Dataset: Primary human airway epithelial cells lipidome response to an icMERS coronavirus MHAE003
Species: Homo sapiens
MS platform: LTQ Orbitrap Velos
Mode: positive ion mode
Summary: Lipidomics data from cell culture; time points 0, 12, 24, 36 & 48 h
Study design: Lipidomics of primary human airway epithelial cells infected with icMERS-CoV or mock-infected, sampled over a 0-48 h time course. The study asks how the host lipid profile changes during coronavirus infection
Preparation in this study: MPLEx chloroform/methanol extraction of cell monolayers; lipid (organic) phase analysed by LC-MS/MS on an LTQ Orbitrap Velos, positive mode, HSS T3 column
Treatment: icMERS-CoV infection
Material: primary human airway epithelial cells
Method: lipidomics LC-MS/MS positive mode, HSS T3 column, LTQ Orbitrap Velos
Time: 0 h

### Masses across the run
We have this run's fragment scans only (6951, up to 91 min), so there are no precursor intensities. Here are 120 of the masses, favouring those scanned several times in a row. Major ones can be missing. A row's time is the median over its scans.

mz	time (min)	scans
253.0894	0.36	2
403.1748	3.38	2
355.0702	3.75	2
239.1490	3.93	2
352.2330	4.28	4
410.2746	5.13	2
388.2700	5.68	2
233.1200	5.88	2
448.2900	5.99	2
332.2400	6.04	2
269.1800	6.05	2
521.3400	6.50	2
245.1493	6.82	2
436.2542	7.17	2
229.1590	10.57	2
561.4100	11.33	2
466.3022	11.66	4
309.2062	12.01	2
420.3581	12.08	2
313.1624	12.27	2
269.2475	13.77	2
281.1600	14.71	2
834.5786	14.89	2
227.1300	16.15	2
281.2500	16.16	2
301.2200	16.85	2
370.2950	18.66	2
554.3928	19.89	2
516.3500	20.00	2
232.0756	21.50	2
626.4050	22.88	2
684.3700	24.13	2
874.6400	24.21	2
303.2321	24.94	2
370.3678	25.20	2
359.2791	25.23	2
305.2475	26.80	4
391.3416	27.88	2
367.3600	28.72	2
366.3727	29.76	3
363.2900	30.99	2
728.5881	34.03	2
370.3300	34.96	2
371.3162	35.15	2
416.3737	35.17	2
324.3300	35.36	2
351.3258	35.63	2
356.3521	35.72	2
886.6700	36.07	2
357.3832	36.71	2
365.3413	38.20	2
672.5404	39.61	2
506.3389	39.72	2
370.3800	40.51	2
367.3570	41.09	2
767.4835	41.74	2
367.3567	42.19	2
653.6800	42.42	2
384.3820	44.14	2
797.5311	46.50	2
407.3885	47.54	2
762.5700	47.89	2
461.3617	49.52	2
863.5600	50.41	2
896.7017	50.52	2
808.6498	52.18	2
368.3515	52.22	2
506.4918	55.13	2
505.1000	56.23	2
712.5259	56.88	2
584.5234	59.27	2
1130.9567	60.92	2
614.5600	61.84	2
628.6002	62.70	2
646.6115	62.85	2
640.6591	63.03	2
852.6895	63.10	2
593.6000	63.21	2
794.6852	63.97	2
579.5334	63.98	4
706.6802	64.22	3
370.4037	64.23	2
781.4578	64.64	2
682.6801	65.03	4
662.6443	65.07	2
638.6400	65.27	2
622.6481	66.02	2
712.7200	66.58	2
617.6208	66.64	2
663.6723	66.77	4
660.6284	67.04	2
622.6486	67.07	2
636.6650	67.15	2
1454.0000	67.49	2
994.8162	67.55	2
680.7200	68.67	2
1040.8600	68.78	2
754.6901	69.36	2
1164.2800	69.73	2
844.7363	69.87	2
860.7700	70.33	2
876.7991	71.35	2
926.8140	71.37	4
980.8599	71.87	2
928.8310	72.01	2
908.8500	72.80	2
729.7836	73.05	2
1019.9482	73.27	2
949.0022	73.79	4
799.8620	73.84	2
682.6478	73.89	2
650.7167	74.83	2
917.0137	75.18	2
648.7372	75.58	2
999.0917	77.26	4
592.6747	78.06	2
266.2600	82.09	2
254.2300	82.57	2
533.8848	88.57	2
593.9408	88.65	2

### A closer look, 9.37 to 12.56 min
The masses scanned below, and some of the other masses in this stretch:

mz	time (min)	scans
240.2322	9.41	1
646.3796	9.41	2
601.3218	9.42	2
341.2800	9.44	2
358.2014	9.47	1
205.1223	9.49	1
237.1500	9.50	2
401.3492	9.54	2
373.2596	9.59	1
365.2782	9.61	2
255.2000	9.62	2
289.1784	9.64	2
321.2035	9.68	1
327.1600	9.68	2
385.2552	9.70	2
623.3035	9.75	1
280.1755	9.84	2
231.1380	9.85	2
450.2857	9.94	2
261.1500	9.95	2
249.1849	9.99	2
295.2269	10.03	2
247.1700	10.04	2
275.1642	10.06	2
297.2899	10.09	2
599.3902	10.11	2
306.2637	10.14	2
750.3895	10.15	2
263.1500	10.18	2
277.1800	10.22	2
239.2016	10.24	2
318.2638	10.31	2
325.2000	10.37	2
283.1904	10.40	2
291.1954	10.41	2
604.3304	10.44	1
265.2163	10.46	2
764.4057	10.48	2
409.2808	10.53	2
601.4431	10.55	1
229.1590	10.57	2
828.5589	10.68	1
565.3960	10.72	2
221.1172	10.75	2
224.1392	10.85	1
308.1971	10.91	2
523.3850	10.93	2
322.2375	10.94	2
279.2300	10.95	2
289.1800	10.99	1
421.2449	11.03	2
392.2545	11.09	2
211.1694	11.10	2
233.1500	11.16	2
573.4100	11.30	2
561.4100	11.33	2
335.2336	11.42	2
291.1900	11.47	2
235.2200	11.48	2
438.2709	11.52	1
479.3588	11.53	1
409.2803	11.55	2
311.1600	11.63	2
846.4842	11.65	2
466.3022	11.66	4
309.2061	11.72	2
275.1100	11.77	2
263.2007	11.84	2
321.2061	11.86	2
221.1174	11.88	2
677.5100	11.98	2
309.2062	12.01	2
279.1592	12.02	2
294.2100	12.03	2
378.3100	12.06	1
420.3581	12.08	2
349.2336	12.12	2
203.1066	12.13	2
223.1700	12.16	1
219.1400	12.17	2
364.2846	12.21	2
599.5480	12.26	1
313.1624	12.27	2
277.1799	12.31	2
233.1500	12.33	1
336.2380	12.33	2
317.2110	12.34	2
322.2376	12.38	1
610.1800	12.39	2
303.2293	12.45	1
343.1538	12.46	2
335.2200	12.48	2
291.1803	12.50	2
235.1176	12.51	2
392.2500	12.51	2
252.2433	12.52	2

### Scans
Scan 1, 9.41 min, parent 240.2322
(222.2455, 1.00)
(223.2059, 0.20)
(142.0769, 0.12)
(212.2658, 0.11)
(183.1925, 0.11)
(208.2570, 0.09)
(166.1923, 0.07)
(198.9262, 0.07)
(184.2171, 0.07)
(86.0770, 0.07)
Ion formula probably C15H30NO+. Much of the strong signal is not assigned to this ion.

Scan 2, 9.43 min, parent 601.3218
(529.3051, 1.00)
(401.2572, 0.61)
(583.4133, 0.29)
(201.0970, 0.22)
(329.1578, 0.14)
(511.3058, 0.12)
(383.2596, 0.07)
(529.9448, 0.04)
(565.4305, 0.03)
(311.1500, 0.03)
Composition C30H49O12+; not identified further. This scan alone may not settle the call.

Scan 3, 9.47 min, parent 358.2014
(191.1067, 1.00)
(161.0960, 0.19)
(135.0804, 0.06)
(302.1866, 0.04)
Likely Bisphenol A diglycidyl ether, CC(C)(c1ccc(OCC2CO2)cc1)c1ccc(OCC2CO2)cc1 (C21H24O4, [M+NH4]+). Likely class: Benzene and substituted derivatives.
Assigned peaks:
- 135.0804 C9H11O+
- 161.0960 C11H13O+
- 191.1067 C12H15O2+ (piece *C(C)(C)c1ccc(OCC2CO2)cc1)
Possible structures for C21H24O4 [M+NH4]+ (probability):
- Bisphenol A diglycidyl ether, CC(C)(c1ccc(OCC2CO2)cc1)c1ccc(OCC2CO2)cc1, p=90%
- none of these, p=10%

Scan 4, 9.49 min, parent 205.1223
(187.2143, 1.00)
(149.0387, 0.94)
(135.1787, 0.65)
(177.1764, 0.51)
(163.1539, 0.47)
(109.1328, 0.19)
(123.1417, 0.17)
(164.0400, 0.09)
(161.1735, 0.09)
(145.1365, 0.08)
Composition C13H17O2+; not identified further. This scan alone may not settle the call. Much of the strong signal is not assigned to this ion.

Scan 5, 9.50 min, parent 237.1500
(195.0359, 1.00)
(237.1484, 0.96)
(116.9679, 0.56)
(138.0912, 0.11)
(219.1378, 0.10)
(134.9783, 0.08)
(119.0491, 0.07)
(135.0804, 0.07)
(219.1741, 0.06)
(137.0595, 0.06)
C14H21O3+; most likely C14H20O3 as [M+H]+. No structure assigned.

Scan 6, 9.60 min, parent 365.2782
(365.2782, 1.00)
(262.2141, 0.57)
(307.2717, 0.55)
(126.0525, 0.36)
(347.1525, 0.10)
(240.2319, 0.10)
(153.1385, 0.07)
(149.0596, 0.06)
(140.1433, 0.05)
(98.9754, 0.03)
Lauramidopropyl betaine, CCCCCCCCCCCC(=O)NCCC[N+](C)(C)CC(=O)[O-] or a close isomer (C19H38N2O3, [M+Na]+). Likely class: Carboxylic acids and derivatives.
Assigned peaks:
- 126.0525 C4H9NNaO2+
- 140.1433 C9H18N+
- 149.0596 C9H9O2+
- 153.1385 C9H17N2+
- 240.2319 C15H30NO+
- 262.2141 C15H29NNaO+
- 307.2717 C17H36N2NaO+
- 365.2782 C19H38N2NaO3+ precursor

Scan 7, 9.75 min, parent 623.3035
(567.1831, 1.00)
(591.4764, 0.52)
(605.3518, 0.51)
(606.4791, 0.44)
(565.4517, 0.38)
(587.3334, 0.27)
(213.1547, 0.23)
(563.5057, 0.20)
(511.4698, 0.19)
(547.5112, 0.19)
Ion formula probably C30H48NaO12+. Another ion of the same compound would help confirm this.

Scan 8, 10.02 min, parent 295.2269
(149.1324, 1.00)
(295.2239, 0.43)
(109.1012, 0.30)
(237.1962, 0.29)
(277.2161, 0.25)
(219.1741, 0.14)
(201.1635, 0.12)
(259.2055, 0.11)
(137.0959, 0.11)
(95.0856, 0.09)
Composition C18H31O3+; not identified further.
Assigned peaks:
- 95.0856 C7H11+
- 109.1012 C8H13+
- 137.0959 C9H13O+
- 149.1324 C11H17+
- 201.1635 C15H21+
- 219.1741 C15H23O+
- 259.2055 C18H27O+
- 277.2161 C18H29O2+
- 295.2239 C18H31O3+ precursor

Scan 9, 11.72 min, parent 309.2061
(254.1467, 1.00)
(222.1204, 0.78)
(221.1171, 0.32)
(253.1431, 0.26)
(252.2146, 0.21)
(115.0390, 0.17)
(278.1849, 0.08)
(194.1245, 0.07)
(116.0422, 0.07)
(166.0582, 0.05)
Composition C18H29O4+; not identified further. This scan alone may not settle the call. Much of the strong signal is not assigned to this ion.

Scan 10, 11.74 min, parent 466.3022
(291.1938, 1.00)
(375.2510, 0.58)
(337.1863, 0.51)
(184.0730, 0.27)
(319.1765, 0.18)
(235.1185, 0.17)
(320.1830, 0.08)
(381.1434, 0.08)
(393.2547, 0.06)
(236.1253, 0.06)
No confident formula. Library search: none.

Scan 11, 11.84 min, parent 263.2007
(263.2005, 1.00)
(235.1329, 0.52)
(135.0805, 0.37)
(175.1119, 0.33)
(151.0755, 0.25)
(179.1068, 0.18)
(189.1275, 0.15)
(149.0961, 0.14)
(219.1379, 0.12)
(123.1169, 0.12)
Ion formula probably C17H27O2+.
Assigned peaks:
- 123.1169 C9H15+
- 135.0805 C9H11O+
- 149.0961 C10H13O+
- 151.0755 C9H11O2+
- 175.1119 C12H15O+
- 179.1068 C11H15O2+
- 189.1275 C13H17O+
- 219.1379 C14H19O2+
- 263.2005 C17H27O2+ precursor

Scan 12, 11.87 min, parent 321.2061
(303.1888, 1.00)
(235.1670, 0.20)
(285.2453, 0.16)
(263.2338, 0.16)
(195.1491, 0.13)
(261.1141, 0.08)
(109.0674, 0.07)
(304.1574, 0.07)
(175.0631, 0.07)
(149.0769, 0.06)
Ion formula probably C19H29O4+. Much of the strong signal is not assigned to this ion.

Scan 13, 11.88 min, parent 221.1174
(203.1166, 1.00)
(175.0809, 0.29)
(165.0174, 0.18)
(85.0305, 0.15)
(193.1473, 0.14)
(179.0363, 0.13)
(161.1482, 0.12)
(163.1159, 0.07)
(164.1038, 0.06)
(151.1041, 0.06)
Composition C13H17O3+; not identified further. This scan alone may not settle the call. Much of the strong signal is not assigned to this ion.

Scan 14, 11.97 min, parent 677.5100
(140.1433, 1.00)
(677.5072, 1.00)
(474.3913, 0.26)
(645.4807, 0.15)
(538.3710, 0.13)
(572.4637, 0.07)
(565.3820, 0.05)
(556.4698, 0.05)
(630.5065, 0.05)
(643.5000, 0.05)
Ion formula probably C37H74O8P+. This scan alone may not settle the call.

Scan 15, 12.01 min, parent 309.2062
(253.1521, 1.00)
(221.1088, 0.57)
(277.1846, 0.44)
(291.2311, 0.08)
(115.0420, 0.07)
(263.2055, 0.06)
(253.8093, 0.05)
Composition C18H29O4+; not identified further. This scan alone may not settle the call. Much of the strong signal is not assigned to this ion.

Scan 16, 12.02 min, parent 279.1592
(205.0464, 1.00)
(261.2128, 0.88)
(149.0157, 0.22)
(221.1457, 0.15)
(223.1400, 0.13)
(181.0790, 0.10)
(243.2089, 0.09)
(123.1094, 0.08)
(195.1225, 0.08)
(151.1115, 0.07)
Composition C16H23O4+; not identified further. This scan alone may not settle the call. Much of the strong signal is not assigned to this ion.

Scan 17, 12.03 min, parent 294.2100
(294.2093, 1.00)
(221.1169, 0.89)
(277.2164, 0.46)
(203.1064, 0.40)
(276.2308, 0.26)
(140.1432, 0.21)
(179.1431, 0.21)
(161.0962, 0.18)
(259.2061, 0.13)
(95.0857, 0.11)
No confident formula. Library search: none.

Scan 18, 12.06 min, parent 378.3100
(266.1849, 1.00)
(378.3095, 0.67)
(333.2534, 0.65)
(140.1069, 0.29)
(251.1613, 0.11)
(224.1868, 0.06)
Precursor loses C2H7N to 333.2534. Candidate ion formulas, none certain: C22H40N3O2+ 0.50. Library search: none.

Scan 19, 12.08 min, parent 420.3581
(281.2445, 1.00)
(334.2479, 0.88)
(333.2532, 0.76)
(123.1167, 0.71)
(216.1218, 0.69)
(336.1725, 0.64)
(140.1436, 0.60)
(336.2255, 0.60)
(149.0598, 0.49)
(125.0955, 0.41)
Small ions: 140.1436 C9H18N+, 123.1167 C9H15+. Candidate ion formulas, none certain: C25H46N3O2+ 0.15. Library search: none.

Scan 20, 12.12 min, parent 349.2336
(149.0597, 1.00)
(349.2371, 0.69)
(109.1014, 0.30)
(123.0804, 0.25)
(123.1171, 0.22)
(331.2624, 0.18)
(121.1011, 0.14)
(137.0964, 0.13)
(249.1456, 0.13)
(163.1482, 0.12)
Candidate ion formulas, none certain: C16H33N2O6+ 0.83. If right, neutral C16H32N2O6, [M+H]+. If C16H33N2O6+: fragment formulas: 249.1456 C10H21N2O5+, 163.1482 C12H19+, 149.0597 C9H9O2+, 137.0964 C9H13O+, 123.1171 C9H15+, 123.0804 C8H11O+, 121.1011 C9H13+, 109.1014 C8H13+. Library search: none.

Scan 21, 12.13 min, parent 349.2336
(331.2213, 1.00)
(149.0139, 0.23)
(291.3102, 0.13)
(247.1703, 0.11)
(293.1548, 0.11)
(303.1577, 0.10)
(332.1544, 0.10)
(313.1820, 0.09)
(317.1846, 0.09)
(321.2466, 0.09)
Candidate ion formulas, none certain: C16H33N2O6+ 0.45. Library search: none.

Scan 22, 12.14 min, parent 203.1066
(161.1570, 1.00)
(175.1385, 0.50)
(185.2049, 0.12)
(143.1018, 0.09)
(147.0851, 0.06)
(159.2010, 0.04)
Composition C13H15O2+; not identified further. This scan alone may not settle the call. Much of the strong signal is not assigned to this ion.

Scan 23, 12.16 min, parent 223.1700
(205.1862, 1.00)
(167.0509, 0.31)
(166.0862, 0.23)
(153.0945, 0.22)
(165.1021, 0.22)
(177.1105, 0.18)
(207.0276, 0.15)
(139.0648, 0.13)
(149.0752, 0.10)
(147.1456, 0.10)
Ion formula probably C14H23O2+. This scan alone may not settle the call. Much of the strong signal is not assigned to this ion.

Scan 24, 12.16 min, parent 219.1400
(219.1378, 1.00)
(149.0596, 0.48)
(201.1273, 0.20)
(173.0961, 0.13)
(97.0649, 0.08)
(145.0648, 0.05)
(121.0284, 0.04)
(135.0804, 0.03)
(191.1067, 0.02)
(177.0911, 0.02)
C14H19O2+; most likely C14H18O2 as [M+H]+. No structure assigned.
Assigned peaks:
- 97.0649 C6H9O+
- 121.0284 C7H5O2+
- 135.0804 C9H11O+
- 145.0648 C10H9O+
- 149.0596 C9H9O2+
- 173.0961 C12H13O+
- 177.0911 C11H13O2+
- 191.1067 C12H15O2+
- 201.1273 C14H17O+
- 219.1378 C14H19O2+ precursor

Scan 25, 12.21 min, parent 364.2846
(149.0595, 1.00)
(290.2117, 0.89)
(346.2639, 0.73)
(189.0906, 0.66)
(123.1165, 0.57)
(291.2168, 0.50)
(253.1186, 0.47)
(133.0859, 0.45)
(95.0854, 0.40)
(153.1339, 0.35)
Ion formula probably C22H38NO3+.
Assigned peaks:
- 95.0854 C7H11+
- 123.1165 C9H15+
- 149.0595 C9H9O2+
- 189.0906 C12H13O2+
- 290.2117 C18H28NO2+

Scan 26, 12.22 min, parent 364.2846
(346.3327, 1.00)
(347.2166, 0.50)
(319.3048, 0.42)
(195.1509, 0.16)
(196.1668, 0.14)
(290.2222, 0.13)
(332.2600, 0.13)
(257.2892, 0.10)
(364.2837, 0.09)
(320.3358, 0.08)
Ion formula probably C22H38NO3+. Much of the strong signal is not assigned to this ion.

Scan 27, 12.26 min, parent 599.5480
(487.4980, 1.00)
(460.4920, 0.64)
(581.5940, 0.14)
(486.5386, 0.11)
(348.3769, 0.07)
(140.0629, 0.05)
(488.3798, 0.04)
C35H67N8+; most likely C35H66N8 as [M+H]+. No structure assigned. This scan alone may not settle the call.
Possible structures for C35H66N8 [M+H]+ (probability):
- CC(C)(C)CC(C)(C)Nc1nc2nc(n1)N(C1CC(C)(C)NC(C)(C)C1)CCCCCCN2C1CC(C)(C)NC(C)(C)C1, p=20%
- Cc1nc(NC2CCCCC2)nc(N(CCCCCCN(C)C2CC(C)(C)NC(C)(C)C2)C2CC(C)(C)NC(C)(C)C2)n1, p=5%
- none of these, p=75%

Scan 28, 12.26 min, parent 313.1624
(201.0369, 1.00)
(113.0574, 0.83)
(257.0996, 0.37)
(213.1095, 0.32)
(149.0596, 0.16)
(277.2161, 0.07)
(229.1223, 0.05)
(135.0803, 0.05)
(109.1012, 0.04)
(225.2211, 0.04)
C14H26NaO6+; most likely C14H26O6 as [M+Na]+. No structure assigned.
Assigned peaks:
- 113.0574 C4H10NaO2+
- 135.0803 C9H11O+
- 149.0596 C9H9O2+
- 201.0369 C6H10NaO6+
- 213.1095 C9H18NaO4+
- 257.0996 C10H18NaO6+
Possible structures for C14H26O6 [M+Na]+ (probability):
- CC(C)(C)OC(=O)OCCCCOC(=O)OC(C)(C)C (in silico), p=14%
- none of these, p=86%

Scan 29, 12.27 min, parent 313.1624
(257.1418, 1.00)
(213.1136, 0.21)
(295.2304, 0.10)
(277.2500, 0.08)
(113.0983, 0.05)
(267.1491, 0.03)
Ion formula probably C14H26NaO6+. This scan alone may not settle the call. Much of the strong signal is not assigned to this ion.

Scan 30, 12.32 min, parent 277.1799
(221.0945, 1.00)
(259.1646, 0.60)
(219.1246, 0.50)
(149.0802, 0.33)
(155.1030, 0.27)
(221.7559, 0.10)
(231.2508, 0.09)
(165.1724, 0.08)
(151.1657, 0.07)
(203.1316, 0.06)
Composition C17H25O3+; not identified further. This scan alone may not settle the call. Much of the strong signal is not assigned to this ion.

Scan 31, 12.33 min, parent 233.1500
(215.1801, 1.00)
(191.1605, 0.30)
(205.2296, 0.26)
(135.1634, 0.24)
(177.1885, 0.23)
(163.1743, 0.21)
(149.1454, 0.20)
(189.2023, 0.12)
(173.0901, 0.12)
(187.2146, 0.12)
Ion formula probably C13H22NaO2+. Another ion of the same compound would help confirm this. Much of the strong signal is not assigned to this ion.

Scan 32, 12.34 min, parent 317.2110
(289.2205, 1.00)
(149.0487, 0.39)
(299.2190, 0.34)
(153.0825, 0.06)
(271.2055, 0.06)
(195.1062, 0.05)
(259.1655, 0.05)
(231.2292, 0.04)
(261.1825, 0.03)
Ion formula probably C20H29O3+.

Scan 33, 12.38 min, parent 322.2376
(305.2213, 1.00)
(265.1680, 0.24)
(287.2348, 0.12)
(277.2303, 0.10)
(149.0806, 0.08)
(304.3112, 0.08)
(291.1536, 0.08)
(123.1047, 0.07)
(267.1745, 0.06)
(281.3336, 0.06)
Ion formula probably C19H32NO3+. Much of the strong signal is not assigned to this ion.

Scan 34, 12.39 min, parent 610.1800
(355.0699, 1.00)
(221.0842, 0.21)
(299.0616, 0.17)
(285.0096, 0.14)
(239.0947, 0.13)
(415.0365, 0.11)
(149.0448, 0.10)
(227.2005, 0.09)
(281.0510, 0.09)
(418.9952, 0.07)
Reads as siloxane background ion.

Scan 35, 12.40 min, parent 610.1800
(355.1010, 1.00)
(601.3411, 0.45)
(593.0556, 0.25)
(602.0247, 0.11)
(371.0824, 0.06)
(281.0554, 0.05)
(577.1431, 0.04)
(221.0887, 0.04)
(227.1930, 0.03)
Reads as siloxane background ion. This scan alone may not settle the call.

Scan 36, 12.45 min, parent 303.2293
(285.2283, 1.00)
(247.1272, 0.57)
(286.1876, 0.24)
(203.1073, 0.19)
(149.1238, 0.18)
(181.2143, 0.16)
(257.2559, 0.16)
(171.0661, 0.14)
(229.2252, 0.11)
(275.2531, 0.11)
Composition C18H32NaO2+; not identified further. Another ion of the same compound would help confirm this. Much of the strong signal is not assigned to this ion.

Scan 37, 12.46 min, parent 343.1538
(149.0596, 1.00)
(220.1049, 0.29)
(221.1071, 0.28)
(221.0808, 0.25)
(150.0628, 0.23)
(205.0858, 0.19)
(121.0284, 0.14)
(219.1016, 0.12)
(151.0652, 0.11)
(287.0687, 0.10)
Probably not a sample metabolite as such: calcium adduct ion, CaC14H27N2O5+.

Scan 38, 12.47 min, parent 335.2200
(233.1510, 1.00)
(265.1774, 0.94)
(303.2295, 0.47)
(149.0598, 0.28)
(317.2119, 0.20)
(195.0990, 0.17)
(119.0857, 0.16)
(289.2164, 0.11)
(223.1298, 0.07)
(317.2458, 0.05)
Ion formula probably C20H31O4+. The call may need more than this one scan.

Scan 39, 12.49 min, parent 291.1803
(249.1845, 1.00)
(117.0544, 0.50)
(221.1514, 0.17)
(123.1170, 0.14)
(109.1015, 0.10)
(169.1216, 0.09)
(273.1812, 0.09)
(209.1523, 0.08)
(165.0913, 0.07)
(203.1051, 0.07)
Ion formula probably C14H27O6+. Another ion of the same compound would help confirm this.

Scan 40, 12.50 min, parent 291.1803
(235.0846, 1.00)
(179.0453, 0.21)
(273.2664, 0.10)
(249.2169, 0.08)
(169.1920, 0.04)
Ion formula probably C14H27O6+. Another ion of the same compound would help confirm this. Much of the strong signal is not assigned to this ion.

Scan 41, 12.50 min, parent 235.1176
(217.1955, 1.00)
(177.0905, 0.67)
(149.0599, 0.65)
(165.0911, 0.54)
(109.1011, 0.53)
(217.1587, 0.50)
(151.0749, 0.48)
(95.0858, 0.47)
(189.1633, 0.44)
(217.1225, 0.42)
Small ions: 95.0858 C7H11+. No confident formula. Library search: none.

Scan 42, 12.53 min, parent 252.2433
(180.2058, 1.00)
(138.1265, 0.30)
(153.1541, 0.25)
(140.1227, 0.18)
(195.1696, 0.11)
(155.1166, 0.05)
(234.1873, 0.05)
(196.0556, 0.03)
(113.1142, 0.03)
Composition C15H30N3+; not identified further. This scan alone may not settle the call. Much of the strong signal is not assigned to this ion.

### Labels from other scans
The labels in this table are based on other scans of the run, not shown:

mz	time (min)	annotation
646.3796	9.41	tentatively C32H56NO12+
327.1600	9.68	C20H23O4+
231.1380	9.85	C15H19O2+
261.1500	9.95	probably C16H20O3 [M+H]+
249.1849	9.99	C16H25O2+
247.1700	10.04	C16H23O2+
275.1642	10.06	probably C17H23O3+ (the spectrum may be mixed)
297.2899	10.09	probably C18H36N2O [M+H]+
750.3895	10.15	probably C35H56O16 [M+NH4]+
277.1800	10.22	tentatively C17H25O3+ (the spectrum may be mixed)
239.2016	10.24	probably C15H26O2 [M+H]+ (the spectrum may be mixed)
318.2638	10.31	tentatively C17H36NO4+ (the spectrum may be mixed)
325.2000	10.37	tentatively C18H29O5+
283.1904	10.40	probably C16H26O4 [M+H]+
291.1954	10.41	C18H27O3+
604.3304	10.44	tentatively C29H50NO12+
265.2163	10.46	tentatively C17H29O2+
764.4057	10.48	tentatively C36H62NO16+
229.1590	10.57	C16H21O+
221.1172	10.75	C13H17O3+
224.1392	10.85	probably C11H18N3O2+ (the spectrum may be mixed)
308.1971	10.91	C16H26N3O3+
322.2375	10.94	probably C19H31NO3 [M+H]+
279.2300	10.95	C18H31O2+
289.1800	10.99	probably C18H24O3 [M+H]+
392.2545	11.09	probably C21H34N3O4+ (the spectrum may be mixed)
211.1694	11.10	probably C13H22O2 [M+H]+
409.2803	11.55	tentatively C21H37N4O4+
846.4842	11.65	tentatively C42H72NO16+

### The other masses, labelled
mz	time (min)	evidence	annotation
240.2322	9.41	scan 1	tentatively C15H30NO+ (the spectrum may be mixed)
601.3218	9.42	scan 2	probably C30H49O12+
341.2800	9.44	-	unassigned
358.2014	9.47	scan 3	likely Bisphenol A diglycidyl ether, C21H24O4 [M+NH4]+, usually a lab contaminant
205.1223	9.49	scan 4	probably C13H17O2+ (the spectrum may be mixed)
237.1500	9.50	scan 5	probably C14H20O3 [M+H]+
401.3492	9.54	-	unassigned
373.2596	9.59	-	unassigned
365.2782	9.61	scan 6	Lauramidopropyl betaine or an isomer, C19H38N2O3 [M+Na]+, usually a lab contaminant
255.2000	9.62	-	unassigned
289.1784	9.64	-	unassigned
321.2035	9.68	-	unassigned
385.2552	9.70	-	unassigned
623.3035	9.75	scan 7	tentatively C30H48NaO12+
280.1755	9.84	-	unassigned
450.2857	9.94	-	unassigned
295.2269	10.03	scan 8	C18H31O3+
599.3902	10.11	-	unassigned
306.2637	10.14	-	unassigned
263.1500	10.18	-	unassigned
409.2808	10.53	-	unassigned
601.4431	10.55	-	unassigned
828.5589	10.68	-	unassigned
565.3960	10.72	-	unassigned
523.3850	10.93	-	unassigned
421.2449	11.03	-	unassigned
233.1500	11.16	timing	probably [M+Na]+ of the molecule that gives 211.1694 (C13H22O2)
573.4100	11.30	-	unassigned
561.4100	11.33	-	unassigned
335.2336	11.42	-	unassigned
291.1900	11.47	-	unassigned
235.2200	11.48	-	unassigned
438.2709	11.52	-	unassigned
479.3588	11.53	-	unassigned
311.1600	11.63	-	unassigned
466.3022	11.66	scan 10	unassigned
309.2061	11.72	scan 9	probably C18H29O4+ (the spectrum may be mixed)
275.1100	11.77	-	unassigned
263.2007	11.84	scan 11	tentatively C17H27O2+
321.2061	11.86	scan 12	tentatively C19H29O4+ (the spectrum may be mixed)
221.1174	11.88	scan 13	probably C13H17O3+ (the spectrum may be mixed)
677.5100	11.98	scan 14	tentatively C37H74O8P+
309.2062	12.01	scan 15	probably C18H29O4+ (the spectrum may be mixed)
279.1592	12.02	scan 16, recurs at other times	probably C16H23O4+ (the spectrum may be mixed) (perhaps background, or a peak's tail)
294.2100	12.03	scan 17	unassigned
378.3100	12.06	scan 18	unassigned
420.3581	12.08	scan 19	unassigned
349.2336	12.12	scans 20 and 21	unassigned
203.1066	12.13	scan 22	probably C13H15O2+ (the spectrum may be mixed)
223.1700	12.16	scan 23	tentatively C14H23O2+ (the spectrum may be mixed)
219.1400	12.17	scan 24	probably C14H18O2 [M+H]+
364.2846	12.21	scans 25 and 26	tentatively C22H38NO3+
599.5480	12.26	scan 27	probably C35H66N8 [M+H]+
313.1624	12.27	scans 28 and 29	probably C14H26O6 [M+Na]+
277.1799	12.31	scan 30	probably C17H25O3+ (the spectrum may be mixed)
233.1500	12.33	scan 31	tentatively C13H22NaO2+ (the spectrum may be mixed)
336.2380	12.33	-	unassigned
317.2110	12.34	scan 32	tentatively C20H29O3+
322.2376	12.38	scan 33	tentatively C19H32NO3+ (the spectrum may be mixed)
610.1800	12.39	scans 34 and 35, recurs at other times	probably a siloxane background ion (perhaps background, or a peak's tail)
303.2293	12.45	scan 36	probably C18H32NaO2+ (the spectrum may be mixed)
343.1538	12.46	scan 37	probably a calcium adduct ion
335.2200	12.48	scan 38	tentatively C20H31O4+
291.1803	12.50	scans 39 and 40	tentatively C14H27O6+
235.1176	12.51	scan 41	unassigned
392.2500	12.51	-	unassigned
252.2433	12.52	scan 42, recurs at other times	probably C15H30N3+ (the spectrum may be mixed) (perhaps background, or a peak's tail)

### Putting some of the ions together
- At 11.10 min, 2 masses probably come from one molecule, C13H22O2: 211.1694 [M+H]+ and 233.1500 [M+Na]+.